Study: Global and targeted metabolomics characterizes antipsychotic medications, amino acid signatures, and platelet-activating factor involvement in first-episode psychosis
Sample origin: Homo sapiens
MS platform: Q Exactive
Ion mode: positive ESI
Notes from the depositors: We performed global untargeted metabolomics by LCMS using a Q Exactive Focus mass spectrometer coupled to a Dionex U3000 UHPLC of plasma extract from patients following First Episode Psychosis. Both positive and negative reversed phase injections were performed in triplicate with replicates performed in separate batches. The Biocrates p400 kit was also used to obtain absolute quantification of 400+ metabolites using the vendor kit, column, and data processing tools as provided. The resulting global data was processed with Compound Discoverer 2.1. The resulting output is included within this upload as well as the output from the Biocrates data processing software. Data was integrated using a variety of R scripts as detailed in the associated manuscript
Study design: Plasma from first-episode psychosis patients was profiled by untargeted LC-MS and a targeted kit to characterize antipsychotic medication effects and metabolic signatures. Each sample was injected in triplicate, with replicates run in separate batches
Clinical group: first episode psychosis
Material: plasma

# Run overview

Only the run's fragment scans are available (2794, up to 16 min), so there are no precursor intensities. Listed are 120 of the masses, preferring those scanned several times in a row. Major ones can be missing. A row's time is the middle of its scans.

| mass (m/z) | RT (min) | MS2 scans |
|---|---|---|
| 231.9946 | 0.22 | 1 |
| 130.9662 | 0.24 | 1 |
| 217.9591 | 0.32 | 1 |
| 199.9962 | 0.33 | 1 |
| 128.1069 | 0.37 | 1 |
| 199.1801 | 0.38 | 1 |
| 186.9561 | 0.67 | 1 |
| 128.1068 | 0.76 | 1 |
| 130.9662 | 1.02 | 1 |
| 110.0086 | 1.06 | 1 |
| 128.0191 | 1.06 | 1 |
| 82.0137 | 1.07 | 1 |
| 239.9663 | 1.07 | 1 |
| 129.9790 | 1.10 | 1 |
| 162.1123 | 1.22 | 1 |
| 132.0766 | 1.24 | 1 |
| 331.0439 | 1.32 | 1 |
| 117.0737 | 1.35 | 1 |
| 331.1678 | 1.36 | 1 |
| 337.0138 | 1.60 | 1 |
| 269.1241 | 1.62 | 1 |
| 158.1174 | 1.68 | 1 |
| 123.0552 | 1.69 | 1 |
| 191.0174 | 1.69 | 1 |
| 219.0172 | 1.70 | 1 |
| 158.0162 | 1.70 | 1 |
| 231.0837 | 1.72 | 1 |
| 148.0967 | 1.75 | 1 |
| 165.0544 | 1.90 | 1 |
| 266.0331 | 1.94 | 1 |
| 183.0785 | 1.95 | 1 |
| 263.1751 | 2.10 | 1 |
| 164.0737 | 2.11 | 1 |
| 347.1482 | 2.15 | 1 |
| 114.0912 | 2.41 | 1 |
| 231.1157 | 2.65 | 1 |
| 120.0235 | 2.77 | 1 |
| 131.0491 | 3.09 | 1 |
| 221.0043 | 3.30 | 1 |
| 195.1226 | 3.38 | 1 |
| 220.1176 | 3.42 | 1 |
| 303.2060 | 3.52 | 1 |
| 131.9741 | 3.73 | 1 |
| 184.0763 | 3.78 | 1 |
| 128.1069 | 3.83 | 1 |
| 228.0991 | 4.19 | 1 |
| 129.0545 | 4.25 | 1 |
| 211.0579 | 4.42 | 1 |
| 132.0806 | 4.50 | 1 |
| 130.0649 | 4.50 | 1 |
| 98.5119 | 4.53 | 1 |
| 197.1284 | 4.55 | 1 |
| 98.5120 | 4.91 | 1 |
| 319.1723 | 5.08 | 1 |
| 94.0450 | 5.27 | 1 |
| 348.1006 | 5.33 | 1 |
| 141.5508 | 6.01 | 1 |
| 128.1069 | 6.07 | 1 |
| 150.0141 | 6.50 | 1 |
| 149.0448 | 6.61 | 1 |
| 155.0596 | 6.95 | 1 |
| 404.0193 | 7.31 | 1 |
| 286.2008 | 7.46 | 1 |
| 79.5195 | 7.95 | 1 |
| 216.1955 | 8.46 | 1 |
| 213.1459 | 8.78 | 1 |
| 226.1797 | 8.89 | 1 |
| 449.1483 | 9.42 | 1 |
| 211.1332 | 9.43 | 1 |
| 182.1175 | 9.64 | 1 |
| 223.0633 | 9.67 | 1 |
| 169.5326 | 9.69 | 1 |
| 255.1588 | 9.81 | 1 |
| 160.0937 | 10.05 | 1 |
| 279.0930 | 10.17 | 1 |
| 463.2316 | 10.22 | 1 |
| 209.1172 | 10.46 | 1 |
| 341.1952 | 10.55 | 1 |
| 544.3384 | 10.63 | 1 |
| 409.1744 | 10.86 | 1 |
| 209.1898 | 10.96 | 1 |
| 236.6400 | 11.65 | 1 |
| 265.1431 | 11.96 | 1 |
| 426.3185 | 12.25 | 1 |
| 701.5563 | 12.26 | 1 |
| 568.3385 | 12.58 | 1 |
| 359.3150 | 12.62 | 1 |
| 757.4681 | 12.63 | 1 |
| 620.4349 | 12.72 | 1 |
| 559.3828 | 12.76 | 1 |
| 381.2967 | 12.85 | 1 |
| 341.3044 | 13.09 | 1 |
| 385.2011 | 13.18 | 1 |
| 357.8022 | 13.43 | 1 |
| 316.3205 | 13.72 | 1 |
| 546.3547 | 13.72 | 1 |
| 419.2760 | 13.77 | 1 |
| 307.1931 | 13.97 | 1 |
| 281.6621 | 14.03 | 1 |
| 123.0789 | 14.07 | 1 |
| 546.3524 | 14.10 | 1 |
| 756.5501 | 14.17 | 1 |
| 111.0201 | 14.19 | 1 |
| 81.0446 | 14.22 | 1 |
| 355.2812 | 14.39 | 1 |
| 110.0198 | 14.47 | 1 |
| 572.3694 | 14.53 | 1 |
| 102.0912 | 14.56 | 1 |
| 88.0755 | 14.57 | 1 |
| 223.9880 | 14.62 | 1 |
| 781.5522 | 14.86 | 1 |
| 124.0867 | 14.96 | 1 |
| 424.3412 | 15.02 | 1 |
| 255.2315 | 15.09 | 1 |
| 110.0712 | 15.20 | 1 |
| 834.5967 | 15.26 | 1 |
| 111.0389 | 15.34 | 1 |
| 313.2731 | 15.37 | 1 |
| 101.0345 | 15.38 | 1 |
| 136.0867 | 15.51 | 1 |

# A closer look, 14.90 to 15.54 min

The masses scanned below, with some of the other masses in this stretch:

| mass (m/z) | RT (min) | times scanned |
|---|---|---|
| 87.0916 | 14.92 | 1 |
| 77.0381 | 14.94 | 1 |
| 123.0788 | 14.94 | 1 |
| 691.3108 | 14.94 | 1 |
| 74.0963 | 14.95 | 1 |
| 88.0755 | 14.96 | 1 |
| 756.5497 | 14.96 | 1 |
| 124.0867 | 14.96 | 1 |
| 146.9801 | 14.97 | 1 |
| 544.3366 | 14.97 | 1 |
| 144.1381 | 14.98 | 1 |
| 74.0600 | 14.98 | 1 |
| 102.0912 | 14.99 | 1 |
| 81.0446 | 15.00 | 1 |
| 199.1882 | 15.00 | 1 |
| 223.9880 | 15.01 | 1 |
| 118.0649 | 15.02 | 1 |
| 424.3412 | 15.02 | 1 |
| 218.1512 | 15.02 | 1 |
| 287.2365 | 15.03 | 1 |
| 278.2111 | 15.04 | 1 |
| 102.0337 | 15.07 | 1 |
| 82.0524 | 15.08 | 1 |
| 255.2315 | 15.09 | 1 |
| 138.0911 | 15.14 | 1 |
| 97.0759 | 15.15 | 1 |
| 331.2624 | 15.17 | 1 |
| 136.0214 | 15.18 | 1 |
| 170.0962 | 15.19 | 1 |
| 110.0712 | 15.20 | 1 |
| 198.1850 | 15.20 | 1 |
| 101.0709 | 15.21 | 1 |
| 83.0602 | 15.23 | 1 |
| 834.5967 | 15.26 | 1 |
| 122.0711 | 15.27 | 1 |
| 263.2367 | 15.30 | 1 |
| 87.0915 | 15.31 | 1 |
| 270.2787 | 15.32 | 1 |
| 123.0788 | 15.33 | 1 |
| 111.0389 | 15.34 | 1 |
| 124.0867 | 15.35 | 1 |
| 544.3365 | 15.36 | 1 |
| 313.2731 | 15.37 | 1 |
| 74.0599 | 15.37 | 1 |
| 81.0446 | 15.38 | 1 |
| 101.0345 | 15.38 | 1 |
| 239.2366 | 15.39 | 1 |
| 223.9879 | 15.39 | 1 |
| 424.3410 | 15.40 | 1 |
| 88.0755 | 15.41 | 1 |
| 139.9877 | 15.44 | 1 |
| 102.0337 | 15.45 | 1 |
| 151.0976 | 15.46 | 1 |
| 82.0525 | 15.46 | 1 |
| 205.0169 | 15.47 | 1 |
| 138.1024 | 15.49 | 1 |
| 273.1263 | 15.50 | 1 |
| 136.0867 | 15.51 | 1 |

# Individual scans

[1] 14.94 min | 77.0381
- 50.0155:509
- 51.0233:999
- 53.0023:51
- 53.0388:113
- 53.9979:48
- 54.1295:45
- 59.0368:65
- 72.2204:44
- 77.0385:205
The ion is C6H5+. Possibly formed in the source. (p = 0.97).
Peak formulas, by exact mass:
- 77.0385 precursor
- 51.0233 C4H3+ (loss of C2H2)
- 50.0155 C4H2+•

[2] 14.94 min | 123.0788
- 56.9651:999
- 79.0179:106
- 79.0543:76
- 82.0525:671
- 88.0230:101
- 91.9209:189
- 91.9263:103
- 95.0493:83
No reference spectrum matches. No confident formula. Low-mass fragments fit 95.0493 C6H7O+, 79.0543 C6H7+, 79.0179 C5H3O+.

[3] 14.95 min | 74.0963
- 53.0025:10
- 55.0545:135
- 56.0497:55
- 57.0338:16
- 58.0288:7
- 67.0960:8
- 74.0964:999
Tentative composition C4H12N+.

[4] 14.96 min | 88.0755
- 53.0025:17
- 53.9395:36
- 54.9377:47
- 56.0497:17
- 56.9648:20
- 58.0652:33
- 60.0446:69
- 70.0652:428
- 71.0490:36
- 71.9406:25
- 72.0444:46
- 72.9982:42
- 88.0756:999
C4H10NO+; most likely C4H9NO as [M+H]+. No structure assigned. (p = 0.99).
Peak formulas, by exact mass:
- 88.0756 precursor
- 72.0444 C3H6NO+ (loss of CH4)
- 71.0490 C4H7O+ (loss of NH3)
- 70.0652 C4H8N+ (loss of H2O)
- 60.0446 C2H6NO+ (loss of C2H4)
- 58.0652 C3H8N+ (loss of CH2O)
Possible structures for C4H9NO [M+H]+ (probability):
- 36% Butyramide, CCCC(N)=O
- 18% Isobutyramide, CC(C)C(N)=O
- 46% none of these

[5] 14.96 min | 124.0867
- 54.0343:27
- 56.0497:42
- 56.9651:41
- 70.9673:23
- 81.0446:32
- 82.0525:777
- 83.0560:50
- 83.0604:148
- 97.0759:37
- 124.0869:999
The ion is C6H10N3+. (p = 0.99).
Peak formulas, by exact mass:
- 124.0869 precursor
- 97.0759 C5H9N2+ (loss of HCN)
- 83.0604 C4H7N2+ (loss of C2H3N)
- 81.0446 C4H5N2+ (loss of C2H5N)
- 56.0497 C3H6N+ (loss of C3H4N2)

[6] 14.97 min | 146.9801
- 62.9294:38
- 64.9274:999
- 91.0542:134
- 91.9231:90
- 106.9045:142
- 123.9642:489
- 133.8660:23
Reads as inorganic or metal-containing ion. (p = 0.80)

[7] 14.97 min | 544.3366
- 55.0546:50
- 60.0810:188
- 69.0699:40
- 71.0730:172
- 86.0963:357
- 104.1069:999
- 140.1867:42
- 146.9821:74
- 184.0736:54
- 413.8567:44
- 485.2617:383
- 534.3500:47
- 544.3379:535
C26H52NNaO7P+; most likely C26H52NO7P as [M+Na]+. No structure assigned. (p = 0.97). Likely class: Glycerophospholipids.
Peak formulas, by exact mass:
- 544.3379 precursor
- 485.2617 C23H43NaO7P+ (loss of C3H9N)
- 146.9821 C2H5NaO4P+
- 104.1069 C5H14NO+
- 86.0963 C5H12N+
- 60.0810 C3H10N+
- 55.0546 C4H7+

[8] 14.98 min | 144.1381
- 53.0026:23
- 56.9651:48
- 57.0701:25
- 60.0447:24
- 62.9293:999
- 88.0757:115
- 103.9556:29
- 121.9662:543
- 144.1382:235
Tentative composition C8H18NO+. This spectrum alone may not be enough to confirm it. Some main peaks are unassigned, so the spectrum may be mixed.

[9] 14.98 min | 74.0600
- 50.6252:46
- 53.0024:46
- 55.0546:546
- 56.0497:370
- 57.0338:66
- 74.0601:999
C3H8NO+; most likely C3H7NO as [M+H]+. No structure assigned.

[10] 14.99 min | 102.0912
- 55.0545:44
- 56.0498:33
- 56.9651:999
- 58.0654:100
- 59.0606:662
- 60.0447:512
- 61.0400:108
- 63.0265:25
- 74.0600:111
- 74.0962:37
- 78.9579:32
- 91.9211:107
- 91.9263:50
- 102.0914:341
The ion is C5H12NO+. Some main peaks are unassigned, so the spectrum may be mixed.

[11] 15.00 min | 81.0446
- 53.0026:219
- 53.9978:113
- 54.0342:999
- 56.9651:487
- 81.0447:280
The ion is C4H5N2+. Possibly formed in the source. (p = 0.91).
Peak formulas, by exact mass:
- 81.0447 precursor
- 54.0342 C3H4N+ (loss of HCN)

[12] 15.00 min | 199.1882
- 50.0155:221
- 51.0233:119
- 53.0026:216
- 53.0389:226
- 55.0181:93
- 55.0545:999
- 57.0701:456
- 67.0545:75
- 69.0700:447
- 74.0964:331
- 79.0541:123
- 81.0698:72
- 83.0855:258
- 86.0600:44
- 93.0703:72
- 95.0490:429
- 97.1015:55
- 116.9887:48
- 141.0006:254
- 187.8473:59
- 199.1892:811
C12H24NO+; most likely C12H23NO as [M+H]+. No structure assigned. The selected precursor is its M+1 isotope peak. (p = 0.92)

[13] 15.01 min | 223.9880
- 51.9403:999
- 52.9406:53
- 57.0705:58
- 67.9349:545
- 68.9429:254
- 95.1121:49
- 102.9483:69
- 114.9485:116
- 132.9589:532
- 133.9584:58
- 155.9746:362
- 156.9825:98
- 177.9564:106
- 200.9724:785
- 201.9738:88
Reads as inorganic or metal-containing ion. (p = 0.80)

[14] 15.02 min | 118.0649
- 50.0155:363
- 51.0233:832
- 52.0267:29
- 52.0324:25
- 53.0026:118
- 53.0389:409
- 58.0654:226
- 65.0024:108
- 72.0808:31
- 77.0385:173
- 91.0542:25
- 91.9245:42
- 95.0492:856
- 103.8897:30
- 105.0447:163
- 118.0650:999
The ion is C8H8N+. (p = 0.99).
Peak formulas, by exact mass:
- 118.0650 precursor
- 77.0385 C6H5+ (loss of C2H3N)
- 53.0389 C4H5+ (loss of C4H3N)
- 51.0233 C4H3+ (loss of C4H5N)
- 50.0155 C4H2+•

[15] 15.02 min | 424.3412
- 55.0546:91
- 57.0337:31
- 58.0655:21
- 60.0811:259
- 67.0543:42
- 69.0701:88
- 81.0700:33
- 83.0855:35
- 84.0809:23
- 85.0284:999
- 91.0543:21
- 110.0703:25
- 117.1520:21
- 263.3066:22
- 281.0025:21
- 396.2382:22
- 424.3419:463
The ion is C25H46NO4+. (p = 1.00). Likely class: Fatty Acyls.
Peak formulas, by exact mass:
- 424.3419 precursor
- 85.0284 C4H5O2+
- 69.0701 C5H9+
- 67.0543 C5H7+
- 60.0811 C3H10N+
- 55.0546 C4H7+

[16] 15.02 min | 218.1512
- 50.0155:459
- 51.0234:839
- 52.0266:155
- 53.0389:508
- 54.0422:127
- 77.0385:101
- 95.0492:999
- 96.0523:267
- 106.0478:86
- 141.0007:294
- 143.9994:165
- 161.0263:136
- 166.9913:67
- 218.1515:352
C12H21NNaO+; most likely C12H21NO as [M+Na]+. No structure assigned. Another ion of the same compound would help confirm this. (p = 0.70).
Peak formulas, by exact mass:
- 218.1515 precursor
- 95.0492 C6H7O+
- 77.0385 C6H5+
- 53.0389 C4H5+
- 51.0234 C4H3+
- 50.0155 C4H2+•

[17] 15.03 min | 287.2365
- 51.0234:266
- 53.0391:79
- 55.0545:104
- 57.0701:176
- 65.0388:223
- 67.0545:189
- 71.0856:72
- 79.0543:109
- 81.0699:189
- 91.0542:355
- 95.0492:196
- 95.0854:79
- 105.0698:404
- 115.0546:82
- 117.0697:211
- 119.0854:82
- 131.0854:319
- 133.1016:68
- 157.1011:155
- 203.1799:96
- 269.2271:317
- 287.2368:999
The ion is C20H31O+. (p = 1.00).
Peak formulas, by exact mass:
- 287.2368 precursor
- 269.2271 C20H29+ (loss of H2O)
- 203.1799 C15H23+ (loss of C5H8O)
- 157.1011 C12H13+
- 133.1016 C10H13+
- 131.0854 C10H11+
- 119.0854 C9H11+
- 117.0697 C9H9+
- 115.0546 C9H7+
- 105.0698 C8H9+
- 95.0854 C7H11+
- 95.0492 C6H7O+
- 91.0542 C7H7+
- 81.0699 C6H9+
- 79.0543 C6H7+
- 71.0856 C5H11+
- 67.0545 C5H7+
- 65.0388 C5H5+
- 57.0701 C4H9+
- 55.0545 C4H7+
- 53.0391 C4H5+
- 51.0234 C4H3+

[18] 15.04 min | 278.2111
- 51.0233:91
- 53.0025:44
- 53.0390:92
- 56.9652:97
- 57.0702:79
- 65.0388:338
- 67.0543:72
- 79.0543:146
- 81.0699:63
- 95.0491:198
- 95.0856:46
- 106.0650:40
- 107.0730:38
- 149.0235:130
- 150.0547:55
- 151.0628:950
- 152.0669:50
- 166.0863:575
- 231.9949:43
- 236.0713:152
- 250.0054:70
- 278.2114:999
[M+H]+ of C17H27NO2, probably 2-Ethylhexyl 4-(dimethylamino)benzoate, CCCCC(CC)COC(=O)c1ccc(N(C)C)cc1. (p = 0.89). Likely class: Benzene and substituted derivatives.
Peak formulas, by exact mass:
- 278.2114 precursor
- 166.0863 C9H12NO2+ from *OC(=O)c1ccc(N(C)C)cc1
- 151.0628 C8H9NO2+•
- 150.0547 C8H8NO2+
- 106.0650 C7H8N+
- 95.0856 C7H11+
- 95.0491 C6H7O+
- 81.0699 C6H9+
- 79.0543 C6H7+
- 67.0543 C5H7+
- 65.0388 C5H5+
- 57.0702 C4H9+ from *CCCC
- 53.0390 C4H5+
- 53.0025 C3HO+
- 51.0233 C4H3+
Possible structures for C17H27NO2 [M+H]+ (probability):
- 89% 2-Ethylhexyl 4-(dimethylamino)benzoate, CCCCC(CC)COC(=O)c1ccc(N(C)C)cc1
- 11% none of these

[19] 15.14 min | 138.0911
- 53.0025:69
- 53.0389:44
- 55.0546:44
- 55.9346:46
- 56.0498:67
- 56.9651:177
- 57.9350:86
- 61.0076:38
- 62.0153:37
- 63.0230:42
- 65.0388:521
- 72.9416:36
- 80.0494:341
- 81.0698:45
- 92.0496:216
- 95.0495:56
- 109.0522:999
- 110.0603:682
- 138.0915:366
C8H12NO+; most likely C8H11NO as [M+H]+. No structure assigned. (p = 0.99). Likely class: Phenol ethers.
Peak formulas, by exact mass:
- 138.0915 precursor
- 110.0603 C6H8NO+ (loss of C2H4)
- 109.0522 C6H7NO+•
- 95.0495 C6H7O+ (loss of C2H5N)
- 92.0496 C6H6N+ (loss of C2H6O)
- 81.0698 C6H9+ (loss of C2H3NO)
- 80.0494 C5H6N+ (loss of C3H6O)
- 65.0388 C5H5+ (loss of C3H7NO)
- 63.0230 C5H3+ (loss of C3H9NO)
- 56.0498 C3H6N+ (loss of C5H6O)
- 55.0546 C4H7+ (loss of C4H5NO)
- 53.0389 C4H5+ (loss of C4H7NO)
- 53.0025 C3HO+ (loss of C5H11N)
Possible structures for C8H11NO [M+H]+ (probability):
- 50% o-phenetidine, CCOc1ccccc1N
- 11% p-phenetidine, CCOc1ccc(N)cc1
- 39% none of these

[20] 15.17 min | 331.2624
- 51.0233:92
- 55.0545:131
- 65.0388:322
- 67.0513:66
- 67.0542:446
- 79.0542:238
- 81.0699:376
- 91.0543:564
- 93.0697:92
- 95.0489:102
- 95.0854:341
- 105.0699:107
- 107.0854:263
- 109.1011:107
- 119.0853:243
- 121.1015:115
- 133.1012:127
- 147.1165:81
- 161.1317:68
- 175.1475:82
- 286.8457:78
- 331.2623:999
The ion is C22H35O2+. (p = 1.00).
Peak formulas, by exact mass:
- 331.2623 precursor
- 175.1475 C13H19+
- 161.1317 C12H17+
- 147.1165 C11H15+
- 133.1012 C10H13+
- 121.1015 C9H13+
- 119.0853 C9H11+
- 109.1011 C8H13+
- 107.0854 C8H11+
- 105.0699 C8H9+
- 95.0854 C7H11+
- 95.0489 C6H7O+
- 93.0697 C7H9+
- 91.0543 C7H7+
- 81.0699 C6H9+
- 79.0542 C6H7+
- 67.0542 C5H7+
- 65.0388 C5H5+
- 55.0545 C4H7+
- 51.0233 C4H3+

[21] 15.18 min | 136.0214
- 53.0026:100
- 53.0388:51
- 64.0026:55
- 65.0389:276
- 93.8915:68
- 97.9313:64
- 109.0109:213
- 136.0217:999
The ion is C7H6NS+. (p = 1.00).
Peak formulas, by exact mass:
- 136.0217 precursor
- 109.0109 C6H5S+ (loss of HCN)
- 65.0389 C5H5+ (loss of C2HNS)

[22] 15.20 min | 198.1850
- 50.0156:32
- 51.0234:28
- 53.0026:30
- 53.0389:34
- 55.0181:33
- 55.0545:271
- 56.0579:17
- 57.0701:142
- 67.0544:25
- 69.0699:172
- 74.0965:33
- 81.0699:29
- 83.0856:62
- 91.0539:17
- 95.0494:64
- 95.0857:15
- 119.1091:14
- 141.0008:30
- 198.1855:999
C12H24NO+; most likely C12H23NO as [M+H]+. No structure assigned. (p = 0.99).
Peak formulas, by exact mass:
- 198.1855 precursor
- 95.0857 C7H11+
- 95.0494 C6H7O+
- 91.0539 C7H7+
- 83.0856 C6H11+
- 81.0699 C6H9+
- 74.0965 C4H12N+
- 69.0699 C5H9+
- 67.0544 C5H7+
- 57.0701 C4H9+
- 55.0545 C4H7+
- 55.0181 C3H3O+
- 53.0389 C4H5+
- 53.0026 C3HO+
- 51.0234 C4H3+
- 50.0156 C4H2+•
Possible structures for C12H23NO [M+H]+ (probability):
- 31% Azacyclotridecan-2-one, O=C1CCCCCCCCCCCN1
- 69% none of these

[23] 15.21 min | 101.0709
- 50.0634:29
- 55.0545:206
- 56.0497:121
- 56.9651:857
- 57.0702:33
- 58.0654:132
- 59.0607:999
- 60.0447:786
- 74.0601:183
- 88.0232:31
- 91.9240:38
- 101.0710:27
The ion is C4H9N2O+. (p = 0.95).
Peak formulas, by exact mass:
- 101.0710 precursor
- 74.0601 C3H8NO+ (loss of HCN)
- 60.0447 C2H6NO+ (loss of C2H3N)
- 59.0607 C2H7N2+ (loss of C2H2O)
- 58.0654 C3H8N+ (loss of HNCO)
- 56.0497 C3H6N+ (loss of CH3NO)

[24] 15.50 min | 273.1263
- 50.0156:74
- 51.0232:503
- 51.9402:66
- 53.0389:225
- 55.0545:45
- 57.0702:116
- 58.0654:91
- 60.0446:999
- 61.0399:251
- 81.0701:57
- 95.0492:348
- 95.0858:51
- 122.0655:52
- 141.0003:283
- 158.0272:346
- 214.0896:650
Formula only (level 4): C12H20N2O3S, [M+H]+.
Peak formulas, by exact mass:
- 214.0896 C10H16NO2S+ (loss of C2H5NO)
- 158.0272 C6H8NO2S+
- 141.0003 C6H5O2S+
- 95.0858 C7H11+
- 95.0492 C6H7O+
- 81.0701 C6H9+
- 60.0446 C2H6NO+
- 58.0654 C3H8N+
- 57.0702 C4H9+
- 55.0545 C4H7+
- 53.0389 C4H5+
- 51.0232 C4H3+

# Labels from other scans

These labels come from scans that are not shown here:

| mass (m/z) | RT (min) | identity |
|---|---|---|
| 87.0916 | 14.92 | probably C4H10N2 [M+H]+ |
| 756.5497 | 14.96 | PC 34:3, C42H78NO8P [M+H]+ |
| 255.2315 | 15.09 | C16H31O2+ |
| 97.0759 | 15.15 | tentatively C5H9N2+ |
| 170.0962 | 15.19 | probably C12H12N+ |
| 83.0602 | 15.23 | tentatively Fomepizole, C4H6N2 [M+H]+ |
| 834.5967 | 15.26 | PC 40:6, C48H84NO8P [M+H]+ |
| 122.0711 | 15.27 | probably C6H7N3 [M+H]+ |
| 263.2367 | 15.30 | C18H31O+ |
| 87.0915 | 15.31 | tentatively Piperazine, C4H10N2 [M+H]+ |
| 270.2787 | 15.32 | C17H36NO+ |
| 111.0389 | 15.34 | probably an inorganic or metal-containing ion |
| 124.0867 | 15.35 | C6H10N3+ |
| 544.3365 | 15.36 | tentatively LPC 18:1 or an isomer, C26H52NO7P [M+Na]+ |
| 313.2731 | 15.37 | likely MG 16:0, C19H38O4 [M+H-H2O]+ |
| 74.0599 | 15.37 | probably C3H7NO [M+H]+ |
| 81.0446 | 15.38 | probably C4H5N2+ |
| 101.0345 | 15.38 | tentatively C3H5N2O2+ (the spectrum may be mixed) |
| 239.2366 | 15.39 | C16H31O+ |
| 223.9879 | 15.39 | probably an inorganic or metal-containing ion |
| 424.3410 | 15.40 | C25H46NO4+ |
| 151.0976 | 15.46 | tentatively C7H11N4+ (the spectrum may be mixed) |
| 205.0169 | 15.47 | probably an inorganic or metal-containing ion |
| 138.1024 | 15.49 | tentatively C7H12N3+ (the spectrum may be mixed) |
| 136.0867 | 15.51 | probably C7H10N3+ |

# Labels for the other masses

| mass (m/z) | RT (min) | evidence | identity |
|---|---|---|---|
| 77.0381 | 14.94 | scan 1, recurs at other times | probably C6H5+ (perhaps background, or a peak's tail) |
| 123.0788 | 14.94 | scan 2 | unassigned |
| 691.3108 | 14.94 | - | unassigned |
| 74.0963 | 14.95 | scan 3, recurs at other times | tentatively C4H12N+ (perhaps background, or a peak's tail) |
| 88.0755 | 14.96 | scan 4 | probably C4H9NO [M+H]+ |
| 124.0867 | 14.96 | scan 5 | C6H10N3+ |
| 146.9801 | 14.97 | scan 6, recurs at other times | probably an inorganic or metal-containing ion (perhaps background, or a peak's tail) |
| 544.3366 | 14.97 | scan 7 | probably C26H52NO7P [M+Na]+ |
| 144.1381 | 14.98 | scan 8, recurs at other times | tentatively C8H18NO+ (the spectrum may be mixed) (perhaps background, or a peak's tail) |
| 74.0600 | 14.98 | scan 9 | probably C3H7NO [M+H]+ |
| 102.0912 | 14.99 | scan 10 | probably C5H12NO+ (the spectrum may be mixed) |
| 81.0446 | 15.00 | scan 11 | probably C4H5N2+ |
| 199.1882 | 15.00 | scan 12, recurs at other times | perhaps an isotope peak of C12H24NO+ (perhaps background, or a peak's tail) |
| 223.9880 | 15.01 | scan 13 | probably an inorganic or metal-containing ion |
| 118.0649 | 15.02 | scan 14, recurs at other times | C8H8N+ (perhaps background, or a peak's tail) |
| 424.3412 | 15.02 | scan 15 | C25H46NO4+ |
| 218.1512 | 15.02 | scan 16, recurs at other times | probably C12H21NO [M+Na]+ (perhaps background, or a peak's tail) |
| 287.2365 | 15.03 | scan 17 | C20H31O+ |
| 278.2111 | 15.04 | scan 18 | likely 2-Ethylhexyl 4-(dimethylamino)benzoate, C17H27NO2 [M+H]+ |
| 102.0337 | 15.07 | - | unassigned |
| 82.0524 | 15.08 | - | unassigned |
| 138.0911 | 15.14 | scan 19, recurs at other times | probably C8H11NO [M+H]+ (perhaps background, or a peak's tail) |
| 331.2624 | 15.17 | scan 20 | C22H35O2+ |
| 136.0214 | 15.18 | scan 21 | C7H6NS+ |
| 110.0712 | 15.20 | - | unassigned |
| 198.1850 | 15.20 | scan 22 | probably C12H23NO [M+H]+ |
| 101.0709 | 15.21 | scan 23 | C4H9N2O+ |
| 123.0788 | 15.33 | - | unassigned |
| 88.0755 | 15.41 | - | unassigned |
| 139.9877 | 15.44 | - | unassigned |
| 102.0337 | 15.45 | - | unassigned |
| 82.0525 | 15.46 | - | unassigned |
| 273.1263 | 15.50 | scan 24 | probably C12H20N2O3S [M+H]+ |